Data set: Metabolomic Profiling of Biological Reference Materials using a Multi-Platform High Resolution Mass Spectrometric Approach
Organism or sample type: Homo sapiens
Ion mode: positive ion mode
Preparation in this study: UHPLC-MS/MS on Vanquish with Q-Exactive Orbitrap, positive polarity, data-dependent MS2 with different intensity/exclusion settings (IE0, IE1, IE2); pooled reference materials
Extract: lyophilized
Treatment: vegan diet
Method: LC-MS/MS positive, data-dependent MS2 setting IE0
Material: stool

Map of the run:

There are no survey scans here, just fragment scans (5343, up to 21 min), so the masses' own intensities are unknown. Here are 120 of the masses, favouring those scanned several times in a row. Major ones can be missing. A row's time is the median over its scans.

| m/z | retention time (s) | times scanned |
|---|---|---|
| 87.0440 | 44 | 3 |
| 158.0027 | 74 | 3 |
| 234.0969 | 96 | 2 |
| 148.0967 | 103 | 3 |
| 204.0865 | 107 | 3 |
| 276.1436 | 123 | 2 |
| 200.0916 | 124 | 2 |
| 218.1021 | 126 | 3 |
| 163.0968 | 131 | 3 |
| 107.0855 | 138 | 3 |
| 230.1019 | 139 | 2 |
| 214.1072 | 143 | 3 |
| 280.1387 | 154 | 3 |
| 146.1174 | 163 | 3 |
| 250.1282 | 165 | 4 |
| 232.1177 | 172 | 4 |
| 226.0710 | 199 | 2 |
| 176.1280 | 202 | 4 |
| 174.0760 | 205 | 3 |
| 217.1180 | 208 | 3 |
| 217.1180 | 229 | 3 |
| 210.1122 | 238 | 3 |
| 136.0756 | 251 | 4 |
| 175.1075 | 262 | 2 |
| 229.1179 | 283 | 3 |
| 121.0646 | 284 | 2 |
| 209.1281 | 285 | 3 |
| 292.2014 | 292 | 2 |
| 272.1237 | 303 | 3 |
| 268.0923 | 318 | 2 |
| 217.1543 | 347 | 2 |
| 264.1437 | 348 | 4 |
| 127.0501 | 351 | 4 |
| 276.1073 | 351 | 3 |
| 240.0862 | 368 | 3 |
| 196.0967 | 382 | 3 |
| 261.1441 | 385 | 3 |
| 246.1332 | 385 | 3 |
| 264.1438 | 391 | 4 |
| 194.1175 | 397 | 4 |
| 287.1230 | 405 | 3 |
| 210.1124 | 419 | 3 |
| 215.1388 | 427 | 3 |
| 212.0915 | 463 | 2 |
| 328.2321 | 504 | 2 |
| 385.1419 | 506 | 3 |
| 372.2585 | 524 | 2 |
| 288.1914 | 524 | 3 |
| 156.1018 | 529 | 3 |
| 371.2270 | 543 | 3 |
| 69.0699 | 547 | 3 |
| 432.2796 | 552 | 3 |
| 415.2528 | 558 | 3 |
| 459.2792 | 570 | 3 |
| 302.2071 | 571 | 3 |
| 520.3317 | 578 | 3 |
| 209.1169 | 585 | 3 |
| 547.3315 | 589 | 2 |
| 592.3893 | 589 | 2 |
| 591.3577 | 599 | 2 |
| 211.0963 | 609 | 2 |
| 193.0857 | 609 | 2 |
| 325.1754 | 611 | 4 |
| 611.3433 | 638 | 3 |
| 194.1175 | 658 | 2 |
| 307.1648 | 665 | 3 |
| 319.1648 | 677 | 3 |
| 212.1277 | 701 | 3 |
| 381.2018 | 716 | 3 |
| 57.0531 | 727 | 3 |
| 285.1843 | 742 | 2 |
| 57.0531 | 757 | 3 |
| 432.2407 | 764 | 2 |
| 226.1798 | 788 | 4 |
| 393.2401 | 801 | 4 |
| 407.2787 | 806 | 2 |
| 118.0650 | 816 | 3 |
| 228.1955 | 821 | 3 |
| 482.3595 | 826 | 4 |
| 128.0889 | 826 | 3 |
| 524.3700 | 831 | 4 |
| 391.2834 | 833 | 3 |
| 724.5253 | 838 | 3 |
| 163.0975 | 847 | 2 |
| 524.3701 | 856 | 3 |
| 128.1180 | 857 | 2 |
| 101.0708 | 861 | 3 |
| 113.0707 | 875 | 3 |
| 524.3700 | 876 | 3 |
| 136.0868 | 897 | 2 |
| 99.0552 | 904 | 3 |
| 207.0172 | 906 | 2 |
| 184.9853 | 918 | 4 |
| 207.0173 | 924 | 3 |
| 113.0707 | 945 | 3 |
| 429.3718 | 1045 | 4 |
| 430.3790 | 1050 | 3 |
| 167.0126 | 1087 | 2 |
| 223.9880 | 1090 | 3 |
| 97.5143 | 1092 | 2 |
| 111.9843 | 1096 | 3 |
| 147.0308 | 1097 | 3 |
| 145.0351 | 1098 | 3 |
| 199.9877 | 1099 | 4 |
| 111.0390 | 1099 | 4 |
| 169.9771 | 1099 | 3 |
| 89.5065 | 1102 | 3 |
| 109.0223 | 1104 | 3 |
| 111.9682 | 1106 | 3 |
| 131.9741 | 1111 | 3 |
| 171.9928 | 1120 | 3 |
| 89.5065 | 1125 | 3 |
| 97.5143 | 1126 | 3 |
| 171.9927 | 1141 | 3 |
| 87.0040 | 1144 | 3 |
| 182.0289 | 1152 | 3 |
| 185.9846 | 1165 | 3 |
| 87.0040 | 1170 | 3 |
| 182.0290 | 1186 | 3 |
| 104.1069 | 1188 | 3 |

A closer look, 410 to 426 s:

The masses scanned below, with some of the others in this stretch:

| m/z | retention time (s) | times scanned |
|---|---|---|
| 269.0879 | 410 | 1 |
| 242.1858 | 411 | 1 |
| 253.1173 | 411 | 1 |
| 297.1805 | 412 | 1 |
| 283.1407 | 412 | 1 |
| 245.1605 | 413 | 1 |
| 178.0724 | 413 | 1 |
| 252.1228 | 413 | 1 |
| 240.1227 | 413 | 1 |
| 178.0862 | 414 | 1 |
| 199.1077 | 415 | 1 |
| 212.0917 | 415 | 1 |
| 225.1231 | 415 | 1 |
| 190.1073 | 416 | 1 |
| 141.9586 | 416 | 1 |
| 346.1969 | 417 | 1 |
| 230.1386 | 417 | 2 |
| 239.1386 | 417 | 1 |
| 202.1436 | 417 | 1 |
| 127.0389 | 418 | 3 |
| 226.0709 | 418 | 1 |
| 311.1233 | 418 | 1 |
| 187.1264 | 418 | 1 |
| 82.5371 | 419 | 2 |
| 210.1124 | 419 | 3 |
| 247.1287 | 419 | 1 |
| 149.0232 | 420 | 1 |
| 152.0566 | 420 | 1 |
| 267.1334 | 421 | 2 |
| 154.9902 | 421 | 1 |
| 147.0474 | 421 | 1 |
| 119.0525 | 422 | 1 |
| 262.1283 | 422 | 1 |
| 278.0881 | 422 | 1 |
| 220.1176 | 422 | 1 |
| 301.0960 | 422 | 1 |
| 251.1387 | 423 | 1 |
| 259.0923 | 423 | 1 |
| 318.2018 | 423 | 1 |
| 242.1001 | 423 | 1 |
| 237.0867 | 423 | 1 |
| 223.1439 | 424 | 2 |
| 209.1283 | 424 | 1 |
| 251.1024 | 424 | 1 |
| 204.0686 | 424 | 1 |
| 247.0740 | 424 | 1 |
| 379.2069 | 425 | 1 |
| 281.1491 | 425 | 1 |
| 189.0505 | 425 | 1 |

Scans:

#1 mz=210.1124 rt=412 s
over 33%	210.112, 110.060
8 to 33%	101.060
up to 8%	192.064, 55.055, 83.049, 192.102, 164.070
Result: Ion formula C11H16NO3+; adduct and structure open. (p = 0.99).
Annotated peaks: m/z 55.055 C4H7+ (C7H9NO3 lost); m/z 83.049 C5H7O+ (C6H9NO2 lost); m/z 101.060 C5H9O2+ (C6H7NO lost); m/z 110.060 C6H8NO+ (C5H8O2 lost); m/z 210.112 precursor

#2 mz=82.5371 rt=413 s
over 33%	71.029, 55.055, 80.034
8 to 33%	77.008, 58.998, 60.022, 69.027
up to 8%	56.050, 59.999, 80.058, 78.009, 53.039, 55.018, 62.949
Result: Unknown.

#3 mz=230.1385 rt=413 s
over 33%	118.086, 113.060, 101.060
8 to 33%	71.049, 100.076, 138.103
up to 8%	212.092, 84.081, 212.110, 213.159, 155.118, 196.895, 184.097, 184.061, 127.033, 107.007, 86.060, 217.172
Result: C11H20NO4+; most likely C11H19NO4 as [M+H]+. No structure assigned. (p = 0.95). Likely class: Carboxylic acids and derivatives.
Candidates for C11H19NO4 [M+H]+, with the chance of each: 3-methyl-2-(5-oxohexanoylamino)butanoic acid, CC(=O)CCCC(=O)NC(C(=O)O)C(C)C, p=0.14; CCCC(=O)CC(=O)NC(C(=O)O)C(C)C (in silico), p=0.05; none of these, p=0.81
Annotated peaks: m/z 71.049 C4H7O+ (C7H13NO3 lost); m/z 84.081 C5H10N+ (C6H10O4 lost); m/z 100.076 C5H10NO+ (C6H10O3 lost); m/z 101.060 C5H9O2+ (C6H11NO2 lost); m/z 113.060 C6H9O2+ (C5H11NO2 lost); m/z 118.086 C5H12NO2+ (C6H8O2 lost)

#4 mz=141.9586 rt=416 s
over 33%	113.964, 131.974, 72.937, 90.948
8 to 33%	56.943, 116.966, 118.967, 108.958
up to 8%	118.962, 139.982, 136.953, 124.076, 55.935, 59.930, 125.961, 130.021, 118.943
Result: Likely inorganic or metal-containing ion. (p = 0.80)

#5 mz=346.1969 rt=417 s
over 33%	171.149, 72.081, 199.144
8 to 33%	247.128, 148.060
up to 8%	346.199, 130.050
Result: Tentatively Val-Val-Glu, CC(C)C(N)C(=O)NC(C(=O)NC(CCC(=O)O)C(=O)O)C(C)C or a related isomer (C15H27N3O6, [M+H]+). (p = 0.65). Likely class: Polypeptides.
Annotated peaks: m/z 72.081 C4H10N+; m/z 148.060 C5H10NO4+ (C10H18N2O2 lost); m/z 171.149 C9H19N2O+ (C6H9NO5 lost); m/z 199.144 C10H19N2O2+ (C5H9NO4 lost); m/z 247.128 C10H19N2O5+ (C5H9NO lost); m/z 346.199 precursor

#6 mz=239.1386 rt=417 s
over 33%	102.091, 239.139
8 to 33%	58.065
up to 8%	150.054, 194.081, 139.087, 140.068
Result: Ion formula probably C12H19N2O3+. A better scan would help confirm this. (p = 0.90).
Candidates, with the chance of each: methyl 6-methoxy-1,2,3,4-tetrahydroquinoline-2-carboxylate, COC(=O)C1CCc2cc(OC)ccc2N1 as [M+NH4]+, p=0.08; CC(=O)NCCCCn1c(C=O)ccc1CO as [M+H]+, p=0.07; (4-methoxy-5,6,7,8-tetrahydroquinolin-8-yl) acetate, COc1ccnc2c1CCCC2OC(C)=O as [M+NH4]+, p=0.03; none of these, p=0.82
Annotated peaks: m/z 58.065 C3H8N+ (C9H11NO3 lost); m/z 102.091 C5H12NO+ (C7H7NO2 lost); m/z 150.054 C8H8NO2+ (C4H11NO lost); m/z 194.081 C10H12NO3+ (C2H7N lost); m/z 239.139 precursor

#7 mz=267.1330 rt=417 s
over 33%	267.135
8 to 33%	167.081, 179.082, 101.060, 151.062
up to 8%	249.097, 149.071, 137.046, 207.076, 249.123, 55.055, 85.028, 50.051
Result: Neutral losses: H2O to 249.123. Formula candidates: C13H19N2O4+, score 0.56. Top candidate: [M+H]+ of C13H18N2O4. Assuming C13H19N2O4+: fragments: 249.123 C13H17N2O3+, 207.076 C10H11N2O3+, 179.082 C9H11N2O2+, 167.081 C8H11N2O2+, 149.071 C8H9N2O+, 101.060 C5H9O2+, 85.028 C4H5O2+, 55.055 C4H7+.

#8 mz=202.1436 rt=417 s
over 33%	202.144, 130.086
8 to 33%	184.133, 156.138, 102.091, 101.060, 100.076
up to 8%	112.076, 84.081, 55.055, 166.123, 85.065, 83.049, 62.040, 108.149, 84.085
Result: Ion formula C10H20NO3+; adduct and structure open. (p = 1.00).
Annotated peaks: m/z 55.055 C4H7+ (C6H13NO3 lost); m/z 84.081 C5H10N+ (C5H10O3 lost); m/z 100.076 C5H10NO+ (C5H10O2 lost); m/z 101.060 C5H9O2+ (C5H11NO lost); m/z 102.091 C5H12NO+ (C5H8O2 lost); m/z 112.076 C6H10NO+ (C4H10O2 lost); m/z 130.086 C6H12NO2+ (C4H8O lost); m/z 156.138 C9H18NO+ (CH2O2 lost); m/z 166.123 C10H16NO+ (2 H2O lost); m/z 184.133 C10H18NO2+ (H2O lost); m/z 202.144 precursor

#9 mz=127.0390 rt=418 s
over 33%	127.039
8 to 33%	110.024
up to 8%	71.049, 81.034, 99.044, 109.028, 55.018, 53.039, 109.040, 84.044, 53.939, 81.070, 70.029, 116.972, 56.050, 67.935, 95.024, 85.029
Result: Ion formula C6H7O3+; adduct and structure open.

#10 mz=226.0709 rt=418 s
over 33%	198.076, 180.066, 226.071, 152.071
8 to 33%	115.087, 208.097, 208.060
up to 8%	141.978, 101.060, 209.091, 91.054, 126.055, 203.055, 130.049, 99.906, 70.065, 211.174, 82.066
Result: Ion formula C10H12NO5+; adduct and structure open. (p = 1.00).
Annotated peaks: m/z 101.060 C5H9O2+ (C5H3NO3 lost); m/z 152.071 C8H10NO2+ (C2H2O3 lost); m/z 180.066 C9H10NO3+ (CH2O2 lost); m/z 198.076 C9H12NO4+ (CO lost); m/z 208.060 C10H10NO4+ (H2O lost); m/z 226.071 precursor

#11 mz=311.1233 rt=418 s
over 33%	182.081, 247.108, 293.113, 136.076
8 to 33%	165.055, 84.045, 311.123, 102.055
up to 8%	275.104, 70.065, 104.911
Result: Level 2: alpha-Glutamyl-Tyrosine | C14H18N2O6 | [M+H]+ | OC(=O)CCC(N)C(O)=NC(Cc1ccc(O)cc1)C(=O)O. Compound class: Carboxylic acids and derivatives.
Annotated peaks: m/z 84.045 C4H6NO+; m/z 102.055 C4H8NO2+; m/z 136.076 C8H10NO+ tyrosine immonium; m/z 165.055 C9H9O3+ (C5H10N2O3 lost); m/z 182.081 C9H12NO3+ (C5H7NO3 lost); m/z 247.108 C13H15N2O3+ (CH2O2 + H2O lost); m/z 293.113 C14H17N2O5+ (H2O lost); m/z 311.123 precursor

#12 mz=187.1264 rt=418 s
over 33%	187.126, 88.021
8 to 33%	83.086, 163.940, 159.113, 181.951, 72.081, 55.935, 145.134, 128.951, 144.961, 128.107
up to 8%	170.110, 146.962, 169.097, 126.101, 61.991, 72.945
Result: By mass alone: 83.086 C6H11+, 72.081 C4H10N+.

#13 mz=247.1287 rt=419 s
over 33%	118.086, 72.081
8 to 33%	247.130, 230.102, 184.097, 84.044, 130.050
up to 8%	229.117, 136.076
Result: Ion formula C10H19N2O5+; adduct and structure open. (p = 1.00). Likely class: Carboxylic acids and derivatives.
Annotated peaks: m/z 72.081 C4H10N+ (C6H9NO5 lost); m/z 84.044 C4H6NO+ (C6H13NO4 lost); m/z 118.086 C5H12NO2+ (C5H7NO3 lost); m/z 130.050 C5H8NO3+ (C5H11NO2 lost); m/z 184.097 C9H14NO3+ (CH5NO2 lost); m/z 230.102 C10H16NO5+ (NH3 lost); m/z 247.130 precursor

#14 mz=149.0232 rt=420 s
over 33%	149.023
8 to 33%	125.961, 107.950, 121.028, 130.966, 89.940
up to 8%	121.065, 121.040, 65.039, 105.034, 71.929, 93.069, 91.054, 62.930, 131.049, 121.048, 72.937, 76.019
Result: Likely inorganic or metal-containing ion. (p = 0.80)

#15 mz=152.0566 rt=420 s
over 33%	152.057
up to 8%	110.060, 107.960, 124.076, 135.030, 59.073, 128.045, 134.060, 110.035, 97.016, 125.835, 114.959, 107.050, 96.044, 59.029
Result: Ion formula C5H6N5O+; adduct and structure open.

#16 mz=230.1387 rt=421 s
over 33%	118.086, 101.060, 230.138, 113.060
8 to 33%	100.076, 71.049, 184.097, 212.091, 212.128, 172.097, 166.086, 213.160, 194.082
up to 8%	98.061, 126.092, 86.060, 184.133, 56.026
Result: C11H20NO4+; most likely C11H19NO4 as [M+H]+. No structure assigned. (p = 0.97).
Candidates for C11H19NO4 [M+H]+, with the chance of each: 3-methyl-2-(5-oxohexanoylamino)butanoic acid, CC(=O)CCCC(=O)NC(C(=O)O)C(C)C, p=0.14; CCCC(=O)CC(=O)NC(C(=O)O)C(C)C (in silico), p=0.05; none of these, p=0.81
Annotated peaks: m/z 71.049 C4H7O+ (C7H13NO3 lost); m/z 86.060 C4H8NO+ (C7H12O3 lost); m/z 98.061 C5H8NO+ (C6H12O3 lost); m/z 100.076 C5H10NO+ (C6H10O3 lost); m/z 101.060 C5H9O2+ (C6H11NO2 lost); m/z 113.060 C6H9O2+ (C5H11NO2 lost); m/z 118.086 C5H12NO2+ (C6H8O2 lost); m/z 126.092 C7H12NO+ (C4H8O3 lost); m/z 166.086 C9H12NO2+; m/z 172.097 C8H14NO3+ (C3H6O lost); m/z 184.097 C9H14NO3+ (C2H6O lost); m/z 184.133 C10H18NO2+ (CH2O2 lost); m/z 212.128 C11H18NO3+ (H2O lost); m/z 230.138 precursor

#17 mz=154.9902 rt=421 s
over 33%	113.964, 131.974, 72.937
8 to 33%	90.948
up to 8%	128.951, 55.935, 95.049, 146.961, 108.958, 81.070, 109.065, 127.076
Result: Likely inorganic or metal-containing ion. (p = 0.80)

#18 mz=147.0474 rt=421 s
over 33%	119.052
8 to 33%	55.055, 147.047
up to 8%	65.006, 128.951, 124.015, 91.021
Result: Ion formula C6H11O2S+; adduct and structure open. (p = 0.99).
Annotated peaks: m/z 55.055 C4H7+ (C2H4O2S lost); m/z 65.006 CH5OS+ (C5H6O lost); m/z 119.052 C5H11OS+ (CO lost); m/z 147.047 precursor

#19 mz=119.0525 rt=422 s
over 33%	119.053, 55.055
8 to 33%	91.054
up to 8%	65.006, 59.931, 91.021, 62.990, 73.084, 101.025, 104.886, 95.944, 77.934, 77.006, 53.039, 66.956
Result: C5H11OS+; most likely C5H10OS as [M+H]+. No structure assigned. (p = 0.75).
Annotated peaks: m/z 55.055 C4H7+ (CH4OS lost); m/z 62.990 CH3OS+ (C4H8 lost); m/z 65.006 CH5OS+ (C4H6 lost); m/z 91.021 C3H7OS+ (C2H4 lost); m/z 119.053 precursor

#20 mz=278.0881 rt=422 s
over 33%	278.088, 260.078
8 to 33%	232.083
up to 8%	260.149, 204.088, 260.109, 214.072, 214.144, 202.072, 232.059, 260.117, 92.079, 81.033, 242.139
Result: Ion formula probably C11H12N5O4+. (p = 0.60).
Annotated peaks: m/z 204.088 C9H10N5O+ (C2H2O3 lost); m/z 214.072 C10H8N5O+ (CH2O2 + H2O lost); m/z 232.083 C10H10N5O2+ (CH2O2 lost); m/z 260.078 C11H10N5O3+ (H2O lost); m/z 278.088 precursor

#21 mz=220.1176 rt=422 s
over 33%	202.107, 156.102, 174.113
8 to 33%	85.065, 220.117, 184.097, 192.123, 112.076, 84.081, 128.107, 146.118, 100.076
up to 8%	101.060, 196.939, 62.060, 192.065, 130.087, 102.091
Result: C9H18NO5+; most likely C9H17NO5 as [M+H]+. No structure assigned. (p = 0.99). Likely class: Carboxylic acids and derivatives.
Annotated peaks: m/z 62.060 C2H8NO+ (C7H10O4 lost); m/z 84.081 C5H10N+ (C4H8O5 lost); m/z 85.065 C5H9O+ (C4H9NO4 lost); m/z 100.076 C5H10NO+ (C4H8O4 lost); m/z 101.060 C5H9O2+ (C4H9NO3 lost); m/z 102.091 C5H12NO+ (C4H6O4 lost); m/z 112.076 C6H10NO+ (C3H8O4 lost); m/z 128.107 C7H14NO+ (C2H4O4 lost); m/z 130.087 C6H12NO2+ (C3H6O3 lost); m/z 146.118 C7H16NO2+ (C2H2O3 lost); m/z 156.102 C8H14NO2+ (CH2O2 + H2O lost); m/z 174.113 C8H16NO3+ (CH2O2 lost); m/z 184.097 C9H14NO3+ (2 H2O lost); m/z 192.123 C8H18NO4+ (CO lost); m/z 202.107 C9H16NO4+ (H2O lost); m/z 220.117 precursor

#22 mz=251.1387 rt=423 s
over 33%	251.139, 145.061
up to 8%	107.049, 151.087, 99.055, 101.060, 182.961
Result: Ion formula probably C13H19N2O3+. (p = 0.87).
Annotated peaks: m/z 99.055 C4H7N2O+ (C9H12O2 lost); m/z 107.049 C7H7O+ (C6H12N2O2 lost); m/z 145.061 C5H9N2O3+ (C8H10 lost); m/z 151.087 C8H11N2O+ (C5H8O2 lost); m/z 251.139 precursor

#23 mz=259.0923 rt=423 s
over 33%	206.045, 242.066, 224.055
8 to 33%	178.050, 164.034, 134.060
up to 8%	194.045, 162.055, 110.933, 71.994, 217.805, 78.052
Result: Ion formula C10H15N2O6+; adduct and structure open. (p = 1.00).
Candidates for C10H11NO6 [M+NH4]+, with the chance of each: O=C(O)c1cccc(O)c1NC(CO)C(=O)O (in silico), p=0.16; none of these, p=0.84
Annotated peaks: m/z 134.060 C8H8NO+ (C2H7NO5 lost); m/z 162.055 C9H8NO2+; m/z 164.034 C8H6NO3+; m/z 178.050 C9H8NO3+; m/z 194.045 C9H8NO4+; m/z 206.045 C10H8NO4+ (2 H2O + NH3 lost); m/z 224.055 C10H10NO5+ (H2O + NH3 lost); m/z 242.066 C10H12NO6+ (NH3 lost)

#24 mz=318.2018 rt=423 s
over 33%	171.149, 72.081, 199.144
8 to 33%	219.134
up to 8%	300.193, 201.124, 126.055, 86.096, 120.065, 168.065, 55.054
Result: C14H28N3O5+; most likely C14H27N3O5 as [M+H]+. No structure assigned. (p = 0.94).
Annotated peaks: m/z 72.081 C4H10N+; m/z 86.096 C5H12N+; m/z 120.065 C4H10NO3+ (C10H18N2O2 lost); m/z 126.055 C6H8NO2+ (C8H20N2O3 lost); m/z 171.149 C9H19N2O+ (C5H9NO4 lost); m/z 199.144 C10H19N2O2+ (C4H9NO3 lost); m/z 201.124 C9H17N2O3+ (C5H11NO2 lost); m/z 219.134 C9H19N2O4+ (C5H9NO lost)

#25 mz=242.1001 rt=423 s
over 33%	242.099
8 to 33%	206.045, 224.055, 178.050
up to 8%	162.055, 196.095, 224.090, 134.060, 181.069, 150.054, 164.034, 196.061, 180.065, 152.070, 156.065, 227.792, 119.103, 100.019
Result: Elutes with scan 21, and the two masses fit one molecule, C9H17NO5, as [M+H]+ there and [M+Na]+ here. The ion is then C9H17NNaO5+.

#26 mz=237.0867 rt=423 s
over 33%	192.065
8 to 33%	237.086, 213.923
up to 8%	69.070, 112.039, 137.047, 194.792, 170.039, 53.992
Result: C11H13N2O4+; most likely C11H12N2O4 as [M+H]+. No structure assigned. (p = 0.88).
Candidates for C11H9NO4 [M+NH4]+, with the chance of each: 4-hydroxy-8-methoxyquinoline-2-carboxylic acid, COc1cccc2c(O)cc(C(=O)O)nc12, p=0.13; none of these, p=0.87
Annotated peaks: m/z 69.070 C5H9+ (C6H4N2O4 lost); m/z 112.039 C5H6NO2+ (C6H7NO2 lost); m/z 192.065 C10H10NO3+ (CH3NO lost); m/z 237.086 precursor

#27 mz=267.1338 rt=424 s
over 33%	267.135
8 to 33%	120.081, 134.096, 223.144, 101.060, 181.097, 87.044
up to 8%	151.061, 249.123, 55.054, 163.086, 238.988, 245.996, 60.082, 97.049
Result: Ion formula probably C13H19N2O4+. (p = 0.61).
Annotated peaks: m/z 55.054 C4H7+; m/z 87.044 C4H7O2+ (C9H12N2O2 lost); m/z 101.060 C5H9O2+ (C8H10N2O2 lost); m/z 120.081 C8H10N+ (C5H9NO4 lost); m/z 134.096 C9H12N+ (C4H7NO4 lost); m/z 163.086 C9H11N2O+ (C4H8O3 lost); m/z 181.097 C9H13N2O2+ (C4H6O2 lost); m/z 223.144 C12H19N2O2+ (CO2 lost); m/z 249.123 C13H17N2O3+ (H2O lost); m/z 267.135 precursor

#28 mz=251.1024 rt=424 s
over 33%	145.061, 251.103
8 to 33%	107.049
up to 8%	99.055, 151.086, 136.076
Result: Ion formula C12H15N2O4+; adduct and structure open. (p = 1.00). Likely class: Carboxylic acids and derivatives.
Candidates for C12H14N2O4 [M+H]+, with the chance of each: Cyclo-(D-seryl-tyrosyl), O=C1NC(Cc2ccc(O)cc2)C(=O)NC1CO, p=0.21; none of these, p=0.79
Annotated peaks: m/z 99.055 C4H7N2O+ (C8H8O3 lost); m/z 107.049 C7H7O+ (C5H8N2O3 lost); m/z 145.061 C5H9N2O3+ (C7H6O lost); m/z 151.086 C8H11N2O+ (C4H4O3 lost); m/z 251.103 precursor

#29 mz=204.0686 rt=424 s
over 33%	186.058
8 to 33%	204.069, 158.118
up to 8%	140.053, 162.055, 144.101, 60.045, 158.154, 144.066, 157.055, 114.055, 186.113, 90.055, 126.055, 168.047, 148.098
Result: Neutral losses: H2O to 186.058. Formula candidates: C8H14NO3S+, score 0.88. Assuming C8H14NO3S+: fragments: 186.058 C8H12NO2S+, 144.101 C7H14NO2+, 140.053 C7H10NS+, 60.045 C2H6NO+.

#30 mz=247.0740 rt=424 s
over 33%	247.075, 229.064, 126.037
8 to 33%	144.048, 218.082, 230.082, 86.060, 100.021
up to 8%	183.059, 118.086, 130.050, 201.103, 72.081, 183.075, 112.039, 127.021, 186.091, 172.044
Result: Ion formula probably C9H15N2O4S+. (p = 0.79).
Annotated peaks: m/z 72.081 C4H10N+ (C5H5NO4S lost); m/z 86.060 C4H8NO+ (C5H7NO3S lost); m/z 100.021 C4H6NS+ (C5H9NO4 lost); m/z 112.039 C5H6NO2+ (C4H9NO2S lost); m/z 118.086 C5H12NO2+ (C4H3NO2S lost); m/z 126.037 C6H8NS+ (C3H7NO4 lost); m/z 127.021 C6H7OS+ (C3H8N2O3 lost); m/z 130.050 C5H8NO3+ (C4H7NOS lost); m/z 144.048 C6H10NOS+ (C3H5NO3 lost); m/z 183.059 C8H11N2OS+ (CH2O2 + H2O lost); m/z 183.075 C8H11N2O3+ (CH4OS lost); m/z 229.064 C9H13N2O3S+ (H2O lost); m/z 247.075 precursor

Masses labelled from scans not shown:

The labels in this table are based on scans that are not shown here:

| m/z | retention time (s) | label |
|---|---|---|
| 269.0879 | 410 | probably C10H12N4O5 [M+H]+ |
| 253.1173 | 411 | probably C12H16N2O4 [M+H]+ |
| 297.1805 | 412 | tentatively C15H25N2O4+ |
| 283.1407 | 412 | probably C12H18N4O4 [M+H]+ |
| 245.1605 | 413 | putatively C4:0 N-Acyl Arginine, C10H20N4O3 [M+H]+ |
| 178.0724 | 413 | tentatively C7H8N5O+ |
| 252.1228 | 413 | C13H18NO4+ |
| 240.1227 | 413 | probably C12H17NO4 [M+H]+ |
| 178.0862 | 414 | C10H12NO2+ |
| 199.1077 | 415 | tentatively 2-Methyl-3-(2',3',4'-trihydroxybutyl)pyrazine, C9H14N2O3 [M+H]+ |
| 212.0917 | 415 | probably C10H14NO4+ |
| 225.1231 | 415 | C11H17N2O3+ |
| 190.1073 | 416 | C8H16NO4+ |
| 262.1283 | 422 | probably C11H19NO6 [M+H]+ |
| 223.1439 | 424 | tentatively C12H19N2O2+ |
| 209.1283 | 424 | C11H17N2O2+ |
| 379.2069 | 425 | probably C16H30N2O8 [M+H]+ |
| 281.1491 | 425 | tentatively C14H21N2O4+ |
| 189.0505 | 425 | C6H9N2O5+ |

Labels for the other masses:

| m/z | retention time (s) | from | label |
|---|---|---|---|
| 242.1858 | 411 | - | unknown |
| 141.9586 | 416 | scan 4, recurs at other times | probably an inorganic or metal-containing ion (perhaps background, or a peak's tail) |
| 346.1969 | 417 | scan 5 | tentatively Val-Val-Glu or an isomer, C15H27N3O6 [M+H]+ |
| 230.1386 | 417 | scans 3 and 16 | probably C11H19NO4 [M+H]+ |
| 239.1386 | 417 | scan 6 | tentatively C12H19N2O3+ |
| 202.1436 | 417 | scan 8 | C10H20NO3+ |
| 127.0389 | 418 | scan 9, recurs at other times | probably C6H7O3+ (perhaps background, or a peak's tail) |
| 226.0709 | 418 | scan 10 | C10H12NO5+ |
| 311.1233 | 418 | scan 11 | putatively alpha-Glutamyl-Tyrosine, C14H18N2O6 [M+H]+ |
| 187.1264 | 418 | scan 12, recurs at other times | unknown (perhaps background, or a peak's tail) |
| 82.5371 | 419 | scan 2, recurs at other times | unknown (perhaps background, or a peak's tail) |
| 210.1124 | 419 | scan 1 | C11H16NO3+ |
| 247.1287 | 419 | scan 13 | C10H19N2O5+ |
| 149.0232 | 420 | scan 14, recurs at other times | probably an inorganic or metal-containing ion (perhaps background, or a peak's tail) |
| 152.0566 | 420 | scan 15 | probably C5H6N5O+ |
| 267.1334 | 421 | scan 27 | tentatively C13H19N2O4+ |
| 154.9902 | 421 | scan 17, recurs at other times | probably an inorganic or metal-containing ion (perhaps background, or a peak's tail) |
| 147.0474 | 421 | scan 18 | C6H11O2S+ |
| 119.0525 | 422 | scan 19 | probably C5H10OS [M+H]+ |
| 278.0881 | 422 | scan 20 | tentatively C11H12N5O4+ |
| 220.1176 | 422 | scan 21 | probably C9H17NO5 [M+H]+ |
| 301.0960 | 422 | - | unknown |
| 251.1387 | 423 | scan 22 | tentatively C13H19N2O3+ |
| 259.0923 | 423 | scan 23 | C10H15N2O6+ |
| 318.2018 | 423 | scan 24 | probably C14H27N3O5 [M+H]+ |
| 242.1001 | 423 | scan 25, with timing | probably [M+Na]+ of the molecule that gives 220.1176 (C9H17NO5) |
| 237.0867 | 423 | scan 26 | probably C11H12N2O4 [M+H]+ |
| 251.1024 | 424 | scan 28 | C12H15N2O4+ |
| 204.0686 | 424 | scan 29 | unknown |
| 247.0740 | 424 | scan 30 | tentatively C9H15N2O4S+ |

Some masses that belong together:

- At 422 s, 2 masses probably come from one molecule, C9H17NO5: 220.1176 [M+H]+ and 242.1001 [M+Na]+.